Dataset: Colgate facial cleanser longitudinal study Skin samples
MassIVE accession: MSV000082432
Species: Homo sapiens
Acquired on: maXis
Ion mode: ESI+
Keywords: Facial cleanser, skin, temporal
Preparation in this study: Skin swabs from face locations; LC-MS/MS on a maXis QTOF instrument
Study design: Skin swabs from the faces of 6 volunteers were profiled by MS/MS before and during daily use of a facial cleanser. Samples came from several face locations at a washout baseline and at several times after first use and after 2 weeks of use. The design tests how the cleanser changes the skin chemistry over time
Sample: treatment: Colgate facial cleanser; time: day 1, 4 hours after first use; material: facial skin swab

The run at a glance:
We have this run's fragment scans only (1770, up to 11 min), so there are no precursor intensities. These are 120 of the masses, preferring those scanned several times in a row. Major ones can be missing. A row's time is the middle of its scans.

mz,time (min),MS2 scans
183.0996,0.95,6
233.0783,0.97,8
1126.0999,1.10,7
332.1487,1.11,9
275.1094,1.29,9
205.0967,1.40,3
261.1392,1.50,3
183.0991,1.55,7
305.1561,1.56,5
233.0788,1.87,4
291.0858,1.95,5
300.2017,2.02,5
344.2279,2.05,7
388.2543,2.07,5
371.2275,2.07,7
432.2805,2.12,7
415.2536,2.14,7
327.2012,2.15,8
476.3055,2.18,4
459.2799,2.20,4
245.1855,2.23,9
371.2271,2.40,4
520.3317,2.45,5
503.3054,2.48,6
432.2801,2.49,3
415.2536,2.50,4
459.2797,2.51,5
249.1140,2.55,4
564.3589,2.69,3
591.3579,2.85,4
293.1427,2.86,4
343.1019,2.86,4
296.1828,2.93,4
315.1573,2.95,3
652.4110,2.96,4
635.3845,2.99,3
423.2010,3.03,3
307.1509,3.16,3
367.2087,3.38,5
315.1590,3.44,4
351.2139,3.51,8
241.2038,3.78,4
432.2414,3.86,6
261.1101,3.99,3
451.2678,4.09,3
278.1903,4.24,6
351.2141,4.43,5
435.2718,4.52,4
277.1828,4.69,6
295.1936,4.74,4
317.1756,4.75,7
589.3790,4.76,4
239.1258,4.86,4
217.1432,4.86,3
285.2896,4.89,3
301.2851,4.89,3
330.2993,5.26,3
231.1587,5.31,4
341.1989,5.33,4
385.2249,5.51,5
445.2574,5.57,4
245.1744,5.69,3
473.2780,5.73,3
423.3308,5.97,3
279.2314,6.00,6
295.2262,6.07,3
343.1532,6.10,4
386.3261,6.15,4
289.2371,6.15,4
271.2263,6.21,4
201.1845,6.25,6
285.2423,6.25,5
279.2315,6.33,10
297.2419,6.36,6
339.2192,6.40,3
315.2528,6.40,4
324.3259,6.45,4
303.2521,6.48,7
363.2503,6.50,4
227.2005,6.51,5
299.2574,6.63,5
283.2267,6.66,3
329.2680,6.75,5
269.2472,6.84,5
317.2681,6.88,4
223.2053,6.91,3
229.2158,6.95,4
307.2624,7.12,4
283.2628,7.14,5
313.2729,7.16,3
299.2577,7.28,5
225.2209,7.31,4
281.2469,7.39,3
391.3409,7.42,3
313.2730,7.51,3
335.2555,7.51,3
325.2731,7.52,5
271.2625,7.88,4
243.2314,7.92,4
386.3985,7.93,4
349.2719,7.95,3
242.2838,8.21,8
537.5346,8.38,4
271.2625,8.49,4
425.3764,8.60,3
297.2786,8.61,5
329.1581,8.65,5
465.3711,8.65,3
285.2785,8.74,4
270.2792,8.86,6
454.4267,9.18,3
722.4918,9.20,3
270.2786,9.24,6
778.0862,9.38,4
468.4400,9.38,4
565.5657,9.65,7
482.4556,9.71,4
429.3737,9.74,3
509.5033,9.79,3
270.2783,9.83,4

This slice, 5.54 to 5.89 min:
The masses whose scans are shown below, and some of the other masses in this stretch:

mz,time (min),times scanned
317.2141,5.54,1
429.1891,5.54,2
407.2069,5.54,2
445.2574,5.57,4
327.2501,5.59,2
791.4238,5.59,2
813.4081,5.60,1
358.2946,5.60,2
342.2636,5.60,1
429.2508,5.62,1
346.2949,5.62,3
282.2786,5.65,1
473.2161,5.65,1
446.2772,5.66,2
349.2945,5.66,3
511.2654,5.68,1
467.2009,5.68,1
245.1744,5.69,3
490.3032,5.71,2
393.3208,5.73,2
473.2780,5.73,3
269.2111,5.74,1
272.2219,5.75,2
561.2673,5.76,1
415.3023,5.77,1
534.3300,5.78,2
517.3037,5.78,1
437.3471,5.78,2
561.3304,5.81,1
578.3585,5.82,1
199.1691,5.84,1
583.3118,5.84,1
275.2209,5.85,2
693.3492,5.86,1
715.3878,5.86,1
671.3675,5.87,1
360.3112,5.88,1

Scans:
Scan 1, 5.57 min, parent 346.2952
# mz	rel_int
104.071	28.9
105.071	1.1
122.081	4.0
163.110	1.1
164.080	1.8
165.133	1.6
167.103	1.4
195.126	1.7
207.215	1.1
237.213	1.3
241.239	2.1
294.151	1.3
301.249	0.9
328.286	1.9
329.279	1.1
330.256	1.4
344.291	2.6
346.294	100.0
Ion formula C19H40NO4+; adduct and structure open. (p = 0.90).
Fragment ions:
346.294 C19H40NO4+ (precursor)
328.286 C19H38NO3+ (loss of H2O)
122.081 C4H12NO3+
104.071 C4H10NO2+

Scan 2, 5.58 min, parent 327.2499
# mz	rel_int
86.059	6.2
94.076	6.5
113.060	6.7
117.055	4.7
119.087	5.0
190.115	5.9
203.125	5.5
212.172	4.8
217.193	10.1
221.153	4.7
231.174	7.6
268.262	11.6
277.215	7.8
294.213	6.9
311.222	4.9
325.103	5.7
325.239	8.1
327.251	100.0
Tentative composition C19H35O4+. This scan alone may not settle the call.

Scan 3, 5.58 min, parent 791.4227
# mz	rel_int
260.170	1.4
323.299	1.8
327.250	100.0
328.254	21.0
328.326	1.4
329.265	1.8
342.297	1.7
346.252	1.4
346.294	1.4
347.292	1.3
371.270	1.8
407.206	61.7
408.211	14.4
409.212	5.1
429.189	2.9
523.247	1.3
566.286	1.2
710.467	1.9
Tentative composition C34H72NaO14S2+. (p = 0.66)

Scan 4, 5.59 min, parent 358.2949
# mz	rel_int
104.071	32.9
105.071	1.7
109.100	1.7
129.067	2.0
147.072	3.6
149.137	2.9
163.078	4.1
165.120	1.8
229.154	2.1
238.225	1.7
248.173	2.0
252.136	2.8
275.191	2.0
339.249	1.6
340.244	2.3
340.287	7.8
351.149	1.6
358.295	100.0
Ion formula C20H40NO4+; adduct and structure open. (p = 0.98).
Fragment ions:
358.295 C20H40NO4+ (precursor)
109.100 C8H13+
105.071 C8H9+
104.071 C4H10NO2+

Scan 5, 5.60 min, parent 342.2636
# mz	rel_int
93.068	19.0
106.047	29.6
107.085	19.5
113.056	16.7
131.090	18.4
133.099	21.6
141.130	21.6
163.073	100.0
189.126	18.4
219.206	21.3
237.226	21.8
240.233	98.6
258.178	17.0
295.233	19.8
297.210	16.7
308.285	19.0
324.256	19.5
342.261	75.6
Tentative composition C19H36NO4+.

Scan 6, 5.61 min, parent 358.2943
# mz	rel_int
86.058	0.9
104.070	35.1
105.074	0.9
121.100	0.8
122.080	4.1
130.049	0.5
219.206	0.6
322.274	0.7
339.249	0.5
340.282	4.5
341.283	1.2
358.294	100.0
Ion formula C20H40NO4+; adduct and structure open. (p = 0.99). Class: Fatty Acyls.
Fragment ions:
358.294 C20H40NO4+ (precursor)
340.282 C20H38NO3+ (loss of H2O)
122.080 C4H12NO3+
104.070 C4H10NO2+

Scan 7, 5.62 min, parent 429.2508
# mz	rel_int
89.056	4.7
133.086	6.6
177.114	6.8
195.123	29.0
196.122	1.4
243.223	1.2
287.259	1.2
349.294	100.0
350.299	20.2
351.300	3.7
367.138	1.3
Tentatively CCCCCCCCCCCOCCOCCOCCOCCOS(=O)(=O)O or a related isomer (C19H40O8S, [M+H]+). (p = 0.54). Class: Organic sulfuric acids and derivatives.
Fragment ions:
349.294 C19H41O5+ (loss of SO3)
195.123 C8H19O5+
133.086 C6H13O3+

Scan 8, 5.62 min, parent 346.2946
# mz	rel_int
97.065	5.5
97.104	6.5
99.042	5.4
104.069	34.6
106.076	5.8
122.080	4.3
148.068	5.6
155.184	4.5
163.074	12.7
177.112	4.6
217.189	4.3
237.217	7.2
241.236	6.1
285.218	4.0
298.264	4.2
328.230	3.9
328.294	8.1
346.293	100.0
Tentative composition C19H40NO4+. This scan alone may not settle the call.

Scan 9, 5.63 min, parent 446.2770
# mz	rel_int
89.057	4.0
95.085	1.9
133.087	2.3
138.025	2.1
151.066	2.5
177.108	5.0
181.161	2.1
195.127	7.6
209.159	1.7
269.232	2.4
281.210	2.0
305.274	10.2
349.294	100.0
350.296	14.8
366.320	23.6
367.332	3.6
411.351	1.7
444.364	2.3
Appears at about the same time as scan 7, and together they fit one molecule, C19H40O8S, as [M+H]+ there and [M+NH4]+ here. Tentatively CCCCCCCCCCCOCCOCCOCCOCCOS(=O)(=O)O or a related isomer (C19H40O8S, [M+NH4]+). (p = 0.60). Class: Organic sulfuric acids and derivatives.
Fragment ions:
349.294 C19H41O5+ (loss of H3NO3S)

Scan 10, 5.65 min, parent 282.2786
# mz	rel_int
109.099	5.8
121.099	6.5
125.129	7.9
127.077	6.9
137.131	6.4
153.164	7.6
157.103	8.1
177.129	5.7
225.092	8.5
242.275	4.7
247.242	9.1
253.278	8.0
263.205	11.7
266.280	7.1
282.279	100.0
Tentative composition C18H36NO+.

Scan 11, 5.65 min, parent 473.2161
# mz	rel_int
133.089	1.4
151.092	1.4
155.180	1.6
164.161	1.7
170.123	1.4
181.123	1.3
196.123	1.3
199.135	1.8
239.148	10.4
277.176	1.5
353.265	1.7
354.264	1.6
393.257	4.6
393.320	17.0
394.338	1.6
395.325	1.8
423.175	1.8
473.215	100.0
Comes out with scan 7, and the two masses fit one molecule, C19H40O8S, as [M+H]+ there and [M+2Na-H]+ here. Going by this scan only: Mass differences fit SO3 to 393.257. By mass alone: 155.180 C11H23+.

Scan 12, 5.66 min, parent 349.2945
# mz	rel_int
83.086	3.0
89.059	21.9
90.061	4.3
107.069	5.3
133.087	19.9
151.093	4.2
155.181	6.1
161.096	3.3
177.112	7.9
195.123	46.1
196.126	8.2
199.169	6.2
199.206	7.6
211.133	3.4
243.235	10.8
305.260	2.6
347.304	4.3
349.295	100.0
C19H41O5+; most likely C19H40O5 as [M+H]+. No structure assigned. (p = 0.82). Class: Organooxygen compounds. This scan alone may not settle the call.
Fragment ions:
349.295 C19H41O5+ (precursor)
199.206 C13H27O+
195.123 C8H19O5+
107.069 C4H11O3+
83.086 C6H11+
Structure candidates for C19H40O5 [M+H]+, most likely first:
2-[2-[2-(2-undecoxyethoxy)ethoxy]ethoxy]ethanol, CCCCCCCCCCCOCCOCCOCCOCCO (31%)
2-[2-[2-[2-(3-methyldecoxy)ethoxy]ethoxy]ethoxy]ethanol, CCCCCCCC(C)CCOCCOCCOCCOCCO (6%)
2-[2-[2-[2-(2-methyldecoxy)ethoxy]ethoxy]ethoxy]ethanol, CCCCCCCCC(C)COCCOCCOCCOCCO (4%)
2-[2-[2-(2-undecan-5-yloxyethoxy)ethoxy]ethoxy]ethanol, CCCCCCC(CCCC)OCCOCCOCCOCCO (3%)
other (56%)

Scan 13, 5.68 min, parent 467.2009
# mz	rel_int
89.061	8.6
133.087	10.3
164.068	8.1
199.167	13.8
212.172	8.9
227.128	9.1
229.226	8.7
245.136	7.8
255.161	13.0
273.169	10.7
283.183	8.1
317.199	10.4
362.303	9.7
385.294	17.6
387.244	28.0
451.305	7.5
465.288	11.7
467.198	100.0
Mass differences fit SO3 to 387.244. By mass alone: 89.061 C4H9O2+. Commonly read as 89.061 (polyethylene glycol unit), though other structures fit.

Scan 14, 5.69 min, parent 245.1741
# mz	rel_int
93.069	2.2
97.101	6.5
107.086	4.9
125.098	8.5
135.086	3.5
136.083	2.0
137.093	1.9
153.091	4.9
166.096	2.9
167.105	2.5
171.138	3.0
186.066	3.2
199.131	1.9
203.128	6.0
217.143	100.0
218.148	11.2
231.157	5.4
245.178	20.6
C13H24O4, [M+H]+: Diethyl azelate or an isomer (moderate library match). CCOC(=O)CCCCCCCC(=O)OCC. Compound class: Lipids and lipid-like molecules > Fatty Acyls.
Fragment ions:
217.143 C11H21O4+ (loss of C2H4)
199.131 C11H19O3+ (loss of C2H6O)
171.138 C10H19O2+ (loss of C3H6O2)
107.086 C8H11+
97.101 C7H13+
93.069 C7H9+

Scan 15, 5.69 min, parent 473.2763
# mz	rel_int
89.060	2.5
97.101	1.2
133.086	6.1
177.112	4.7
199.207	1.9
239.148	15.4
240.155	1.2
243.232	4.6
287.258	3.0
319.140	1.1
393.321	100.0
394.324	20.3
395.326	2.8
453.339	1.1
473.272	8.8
C21H45O9S+; most likely C21H44O9S as [M+H]+. No structure assigned. (p = 0.91). Class: Organic sulfuric acids and derivatives.
Fragment ions:
473.272 C21H45O9S+ (precursor)
393.321 C21H45O6+ (loss of SO3)
243.232 C15H31O2+
239.148 C10H23O6+
177.112 C8H17O4+
133.086 C6H13O3+
Structure candidates for C21H44O9S [M+H]+, most likely first:
CCCCCCCCCCCOCCOCCOCCOCCOCCOS(=O)(=O)O (in silico) (20%)
other (80%)

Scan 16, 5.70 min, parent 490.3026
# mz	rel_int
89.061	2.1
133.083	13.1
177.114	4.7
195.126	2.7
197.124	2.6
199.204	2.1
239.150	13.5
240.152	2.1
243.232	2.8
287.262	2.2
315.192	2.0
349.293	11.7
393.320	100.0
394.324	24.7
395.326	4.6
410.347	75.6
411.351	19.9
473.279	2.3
Elutes with scan 15, and the two masses fit one molecule, C21H44O9S, as [M+H]+ there and [M+NH4]+ here. That would make the ion C21H48NO9S+.

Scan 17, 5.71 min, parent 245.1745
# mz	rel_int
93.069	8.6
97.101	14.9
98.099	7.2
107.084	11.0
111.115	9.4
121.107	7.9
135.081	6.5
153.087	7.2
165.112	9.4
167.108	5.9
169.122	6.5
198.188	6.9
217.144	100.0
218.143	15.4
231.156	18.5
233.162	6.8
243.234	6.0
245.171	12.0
Tentatively Diethyl azelate, CCOC(=O)CCCCCCCC(=O)OCC or a related isomer (C13H24O4, [M+H]+). (p = 0.57).
Fragment ions:
217.144 C11H21O4+ (loss of C2H4)
169.122 C10H17O2+ (loss of C3H8O2)
165.112 C7H17O4+ (loss of C6H8)
107.084 C8H11+
97.101 C7H13+
93.069 C7H9+
Structure candidates for C13H24O4 [M+H]+, most likely first:
Diethyl azelate, CCOC(=O)CCCCCCCC(=O)OCC (21%)
diethyl 2-hexylpropanedioate, CCCCCCC(C(=O)OCC)C(=O)OCC (3%)
other (76%)

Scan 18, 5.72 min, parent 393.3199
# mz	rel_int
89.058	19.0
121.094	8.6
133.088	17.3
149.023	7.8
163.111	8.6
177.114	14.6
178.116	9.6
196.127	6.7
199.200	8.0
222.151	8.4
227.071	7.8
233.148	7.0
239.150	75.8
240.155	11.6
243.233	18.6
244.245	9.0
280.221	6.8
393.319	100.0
Tentative composition C21H45O6+.

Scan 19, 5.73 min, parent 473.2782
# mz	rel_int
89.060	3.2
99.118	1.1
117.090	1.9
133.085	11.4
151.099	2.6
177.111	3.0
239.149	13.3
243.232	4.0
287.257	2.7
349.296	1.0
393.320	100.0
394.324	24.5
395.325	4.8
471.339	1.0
C21H45O9S+; most likely C21H44O9S as [M+H]+. No structure assigned. (p = 0.91). Class: Organic sulfuric acids and derivatives.
Fragment ions:
393.320 C21H45O6+ (loss of SO3)
239.149 C10H23O6+
133.085 C6H13O3+
Structure candidates for C21H44O9S [M+H]+, most likely first:
CCCCCCCCCCCOCCOCCOCCOCCOCCOS(=O)(=O)O (in silico) (20%)
other (80%)

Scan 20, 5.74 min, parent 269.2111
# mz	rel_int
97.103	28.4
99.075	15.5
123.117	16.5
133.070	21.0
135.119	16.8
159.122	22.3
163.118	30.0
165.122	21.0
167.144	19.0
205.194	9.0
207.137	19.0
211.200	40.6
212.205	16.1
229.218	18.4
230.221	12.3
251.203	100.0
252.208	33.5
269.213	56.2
By mass alone: 167.144 C11H19O+, 123.117 C9H15+.

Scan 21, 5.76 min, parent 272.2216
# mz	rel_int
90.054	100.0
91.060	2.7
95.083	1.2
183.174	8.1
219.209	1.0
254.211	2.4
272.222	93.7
Tentatively N-Dodecanoyl-N-methylglycine, CCCCCCCCCCCC(=O)N(C)CC(=O)O or a related isomer (C15H29NO3, [M+H]+). (p = 0.67). Class: Carboxylic acids and derivatives.
Fragment ions:
272.222 C15H30NO3+ (precursor)
183.174 C12H23O+ (loss of C3H7NO2)
90.054 C3H8NO2+

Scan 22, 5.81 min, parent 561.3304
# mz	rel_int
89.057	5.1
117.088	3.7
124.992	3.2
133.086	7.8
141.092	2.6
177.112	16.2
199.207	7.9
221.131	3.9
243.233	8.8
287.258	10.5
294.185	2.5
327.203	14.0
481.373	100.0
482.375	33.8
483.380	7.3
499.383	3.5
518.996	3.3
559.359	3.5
[M+H]+ of C25H52O11S; probably CCCCCCCCCCCOCCOCCOCCOCCOCCOCCOCCOS(=O)(=O)O or a near isomer. (p = 0.72). Class: Organic sulfuric acids and derivatives.
Fragment ions:
481.373 C25H53O8+ (loss of SO3)
327.203 C14H31O8+
287.258 C17H35O3+
199.207 C13H27O+
177.112 C8H17O4+
133.086 C6H13O3+

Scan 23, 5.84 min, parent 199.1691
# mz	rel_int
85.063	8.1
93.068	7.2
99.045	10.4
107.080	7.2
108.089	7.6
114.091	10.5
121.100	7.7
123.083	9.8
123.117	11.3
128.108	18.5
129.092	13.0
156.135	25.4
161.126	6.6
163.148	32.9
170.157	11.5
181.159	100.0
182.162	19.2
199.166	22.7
C12H23O2+; most likely C12H22O2 as [M+H]+. No structure assigned. (p = 0.83).
Fragment ions:
181.159 C12H21O+ (loss of H2O)
163.148 C12H19+ (loss of 2 H2O)
123.117 C9H15+ (loss of C3H8O2)
121.100 C9H13+
99.045 C5H7O2+

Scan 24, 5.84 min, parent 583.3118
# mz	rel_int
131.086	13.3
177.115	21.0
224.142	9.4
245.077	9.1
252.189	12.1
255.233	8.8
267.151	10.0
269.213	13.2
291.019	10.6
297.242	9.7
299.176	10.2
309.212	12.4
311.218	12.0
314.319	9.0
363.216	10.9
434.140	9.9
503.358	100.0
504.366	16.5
Elutes with scan 22, and together they fit one molecule, C25H52O11S, as [M+H]+ there and [M+Na]+ here. Tentatively CCCCCCCCCCCOCCOCCOCCOCCOCCOCCOCCOS(=O)(=O)O or a related isomer (C25H52O11S, [M+Na]+). Another ion of the same compound would help confirm this. (p = 0.56).
Fragment ions:
503.358 C25H52NaO8+ (loss of SO3)
311.218 C16H32NaO4+
297.242 C18H33O3+
269.213 C16H29O3+
255.233 C16H31O2+
131.086 C10H11+

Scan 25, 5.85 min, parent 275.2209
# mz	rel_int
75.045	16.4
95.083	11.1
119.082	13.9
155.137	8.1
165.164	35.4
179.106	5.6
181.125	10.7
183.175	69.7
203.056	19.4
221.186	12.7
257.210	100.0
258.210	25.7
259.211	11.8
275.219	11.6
Lipid MG 12:0 (C15H30O4, [M+H]+); chains and positions are not fixed. (p = 1.00).
Fragment ions:
275.219 C15H31O4+ (precursor)
257.210 C15H29O3+ (loss of H2O)
183.175 C12H23O+ (loss of C3H8O3)
165.164 C12H21+
75.045 C3H7O2+

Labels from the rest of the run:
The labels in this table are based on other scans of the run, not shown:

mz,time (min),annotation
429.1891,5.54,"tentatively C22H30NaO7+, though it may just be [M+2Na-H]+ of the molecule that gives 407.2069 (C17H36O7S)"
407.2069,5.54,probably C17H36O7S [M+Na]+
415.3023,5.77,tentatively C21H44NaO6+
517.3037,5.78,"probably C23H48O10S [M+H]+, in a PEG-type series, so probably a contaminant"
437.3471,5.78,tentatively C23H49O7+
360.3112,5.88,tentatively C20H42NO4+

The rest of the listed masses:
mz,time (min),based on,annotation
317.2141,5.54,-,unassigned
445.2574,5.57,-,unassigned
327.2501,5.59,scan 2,tentatively C19H35O4+
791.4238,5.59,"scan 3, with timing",probably [2M+Na]+ of the molecule that gives 407.2069 (C17H36O7S)
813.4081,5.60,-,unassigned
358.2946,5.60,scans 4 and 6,C20H40NO4+
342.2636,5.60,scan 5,tentatively C19H36NO4+
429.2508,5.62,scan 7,"tentatively CCCCCCCCCCCOCCOCCOCCOCCOS(=O)(=O)O or an isomer, C19H40O8S [M+H]+, usually a lab contaminant"
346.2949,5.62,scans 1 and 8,C19H40NO4+
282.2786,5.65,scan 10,tentatively C18H36NO+
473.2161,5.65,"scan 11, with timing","probably [M+2Na-H]+ of the molecule that gives 429.2508 (tentatively CCCCCCCCCCCOCCOCCOCCOCCOS(=O)(=O)O or an isomer), usually a lab contaminant"
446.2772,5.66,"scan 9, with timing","probably [M+NH4]+ of the molecule that gives 429.2508 (tentatively CCCCCCCCCCCOCCOCCOCCOCCOS(=O)(=O)O or an isomer), usually a lab contaminant"
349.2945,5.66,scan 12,probably C19H40O5 [M+H]+
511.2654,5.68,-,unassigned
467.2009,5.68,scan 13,unassigned
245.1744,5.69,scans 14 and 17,"tentatively Diethyl azelate or an isomer, C13H24O4 [M+H]+, usually a lab contaminant"
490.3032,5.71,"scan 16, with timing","probably [M+NH4]+ of the molecule that gives 473.2780 (C21H44O9S), in a PEG-type series, so probably a contaminant"
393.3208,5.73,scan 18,tentatively C21H45O6+
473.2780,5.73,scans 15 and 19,"probably C21H44O9S [M+H]+, in a PEG-type series, so probably a contaminant"
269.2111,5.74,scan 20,unassigned
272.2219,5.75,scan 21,"tentatively N-Dodecanoyl-N-methylglycine or an isomer, C15H29NO3 [M+H]+, usually a lab contaminant"
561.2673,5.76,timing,"probably [M+2Na-H]+ of the molecule that gives 517.3037 (C23H48O10S), in a PEG-type series, so probably a contaminant"
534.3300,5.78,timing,"probably [M+NH4]+ of the molecule that gives 517.3037 (C23H48O10S), in a PEG-type series, so probably a contaminant"
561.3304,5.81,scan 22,"likely CCCCCCCCCCCOCCOCCOCCOCCOCCOCCOCCOS(=O)(=O)O or an isomer, C25H52O11S [M+H]+, usually a lab contaminant"
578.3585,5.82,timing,"probably [M+NH4]+ of the molecule that gives 561.3304 (likely CCCCCCCCCCCOCCOCCOCCOCCOCCOCCOCCOS(=O)(=O)O or an isomer), usually a lab contaminant"
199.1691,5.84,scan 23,probably C12H22O2 [M+H]+
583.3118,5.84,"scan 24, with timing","probably [M+Na]+ of the molecule that gives 561.3304 (likely CCCCCCCCCCCOCCOCCOCCOCCOCCOCCOCCOS(=O)(=O)O or an isomer), usually a lab contaminant"
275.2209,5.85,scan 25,"MG 12:0, C15H30O4 [M+H]+"
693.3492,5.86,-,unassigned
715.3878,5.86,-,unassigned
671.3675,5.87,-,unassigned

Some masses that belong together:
- At 5.54 min, 2 masses probably come from one molecule, C17H36O7S: 407.2069 [M+Na]+ and 791.4238 [2M+Na]+.
- At 5.62 min, 3 masses probably come from one molecule, tentatively CCCCCCCCCCCOCCOCCOCCOCCOS(=O)(=O)O or an isomer (C19H40O8S), usually a lab contaminant: 429.2508 [M+H]+, 446.2772 [M+NH4]+ and 473.2161 [M+2Na-H]+.
- At 5.73 min, 2 masses probably come from one molecule, C21H44O9S, in a PEG-type series, so probably a contaminant: 473.2780 [M+H]+ and 490.3032 [M+NH4]+.
- At 5.78 min, 3 masses probably come from one molecule, C23H48O10S, in a PEG-type series, so probably a contaminant: 517.3037 [M+H]+, 534.3300 [M+NH4]+ and 561.2673 [M+2Na-H]+.
- At 5.81 min, 3 masses probably come from one molecule, likely CCCCCCCCCCCOCCOCCOCCOCCOCCOCCOCCOS(=O)(=O)O or an isomer (C25H52O11S), usually a lab contaminant: 561.3304 [M+H]+, 583.3118 [M+Na]+ and 578.3585 [M+NH4]+.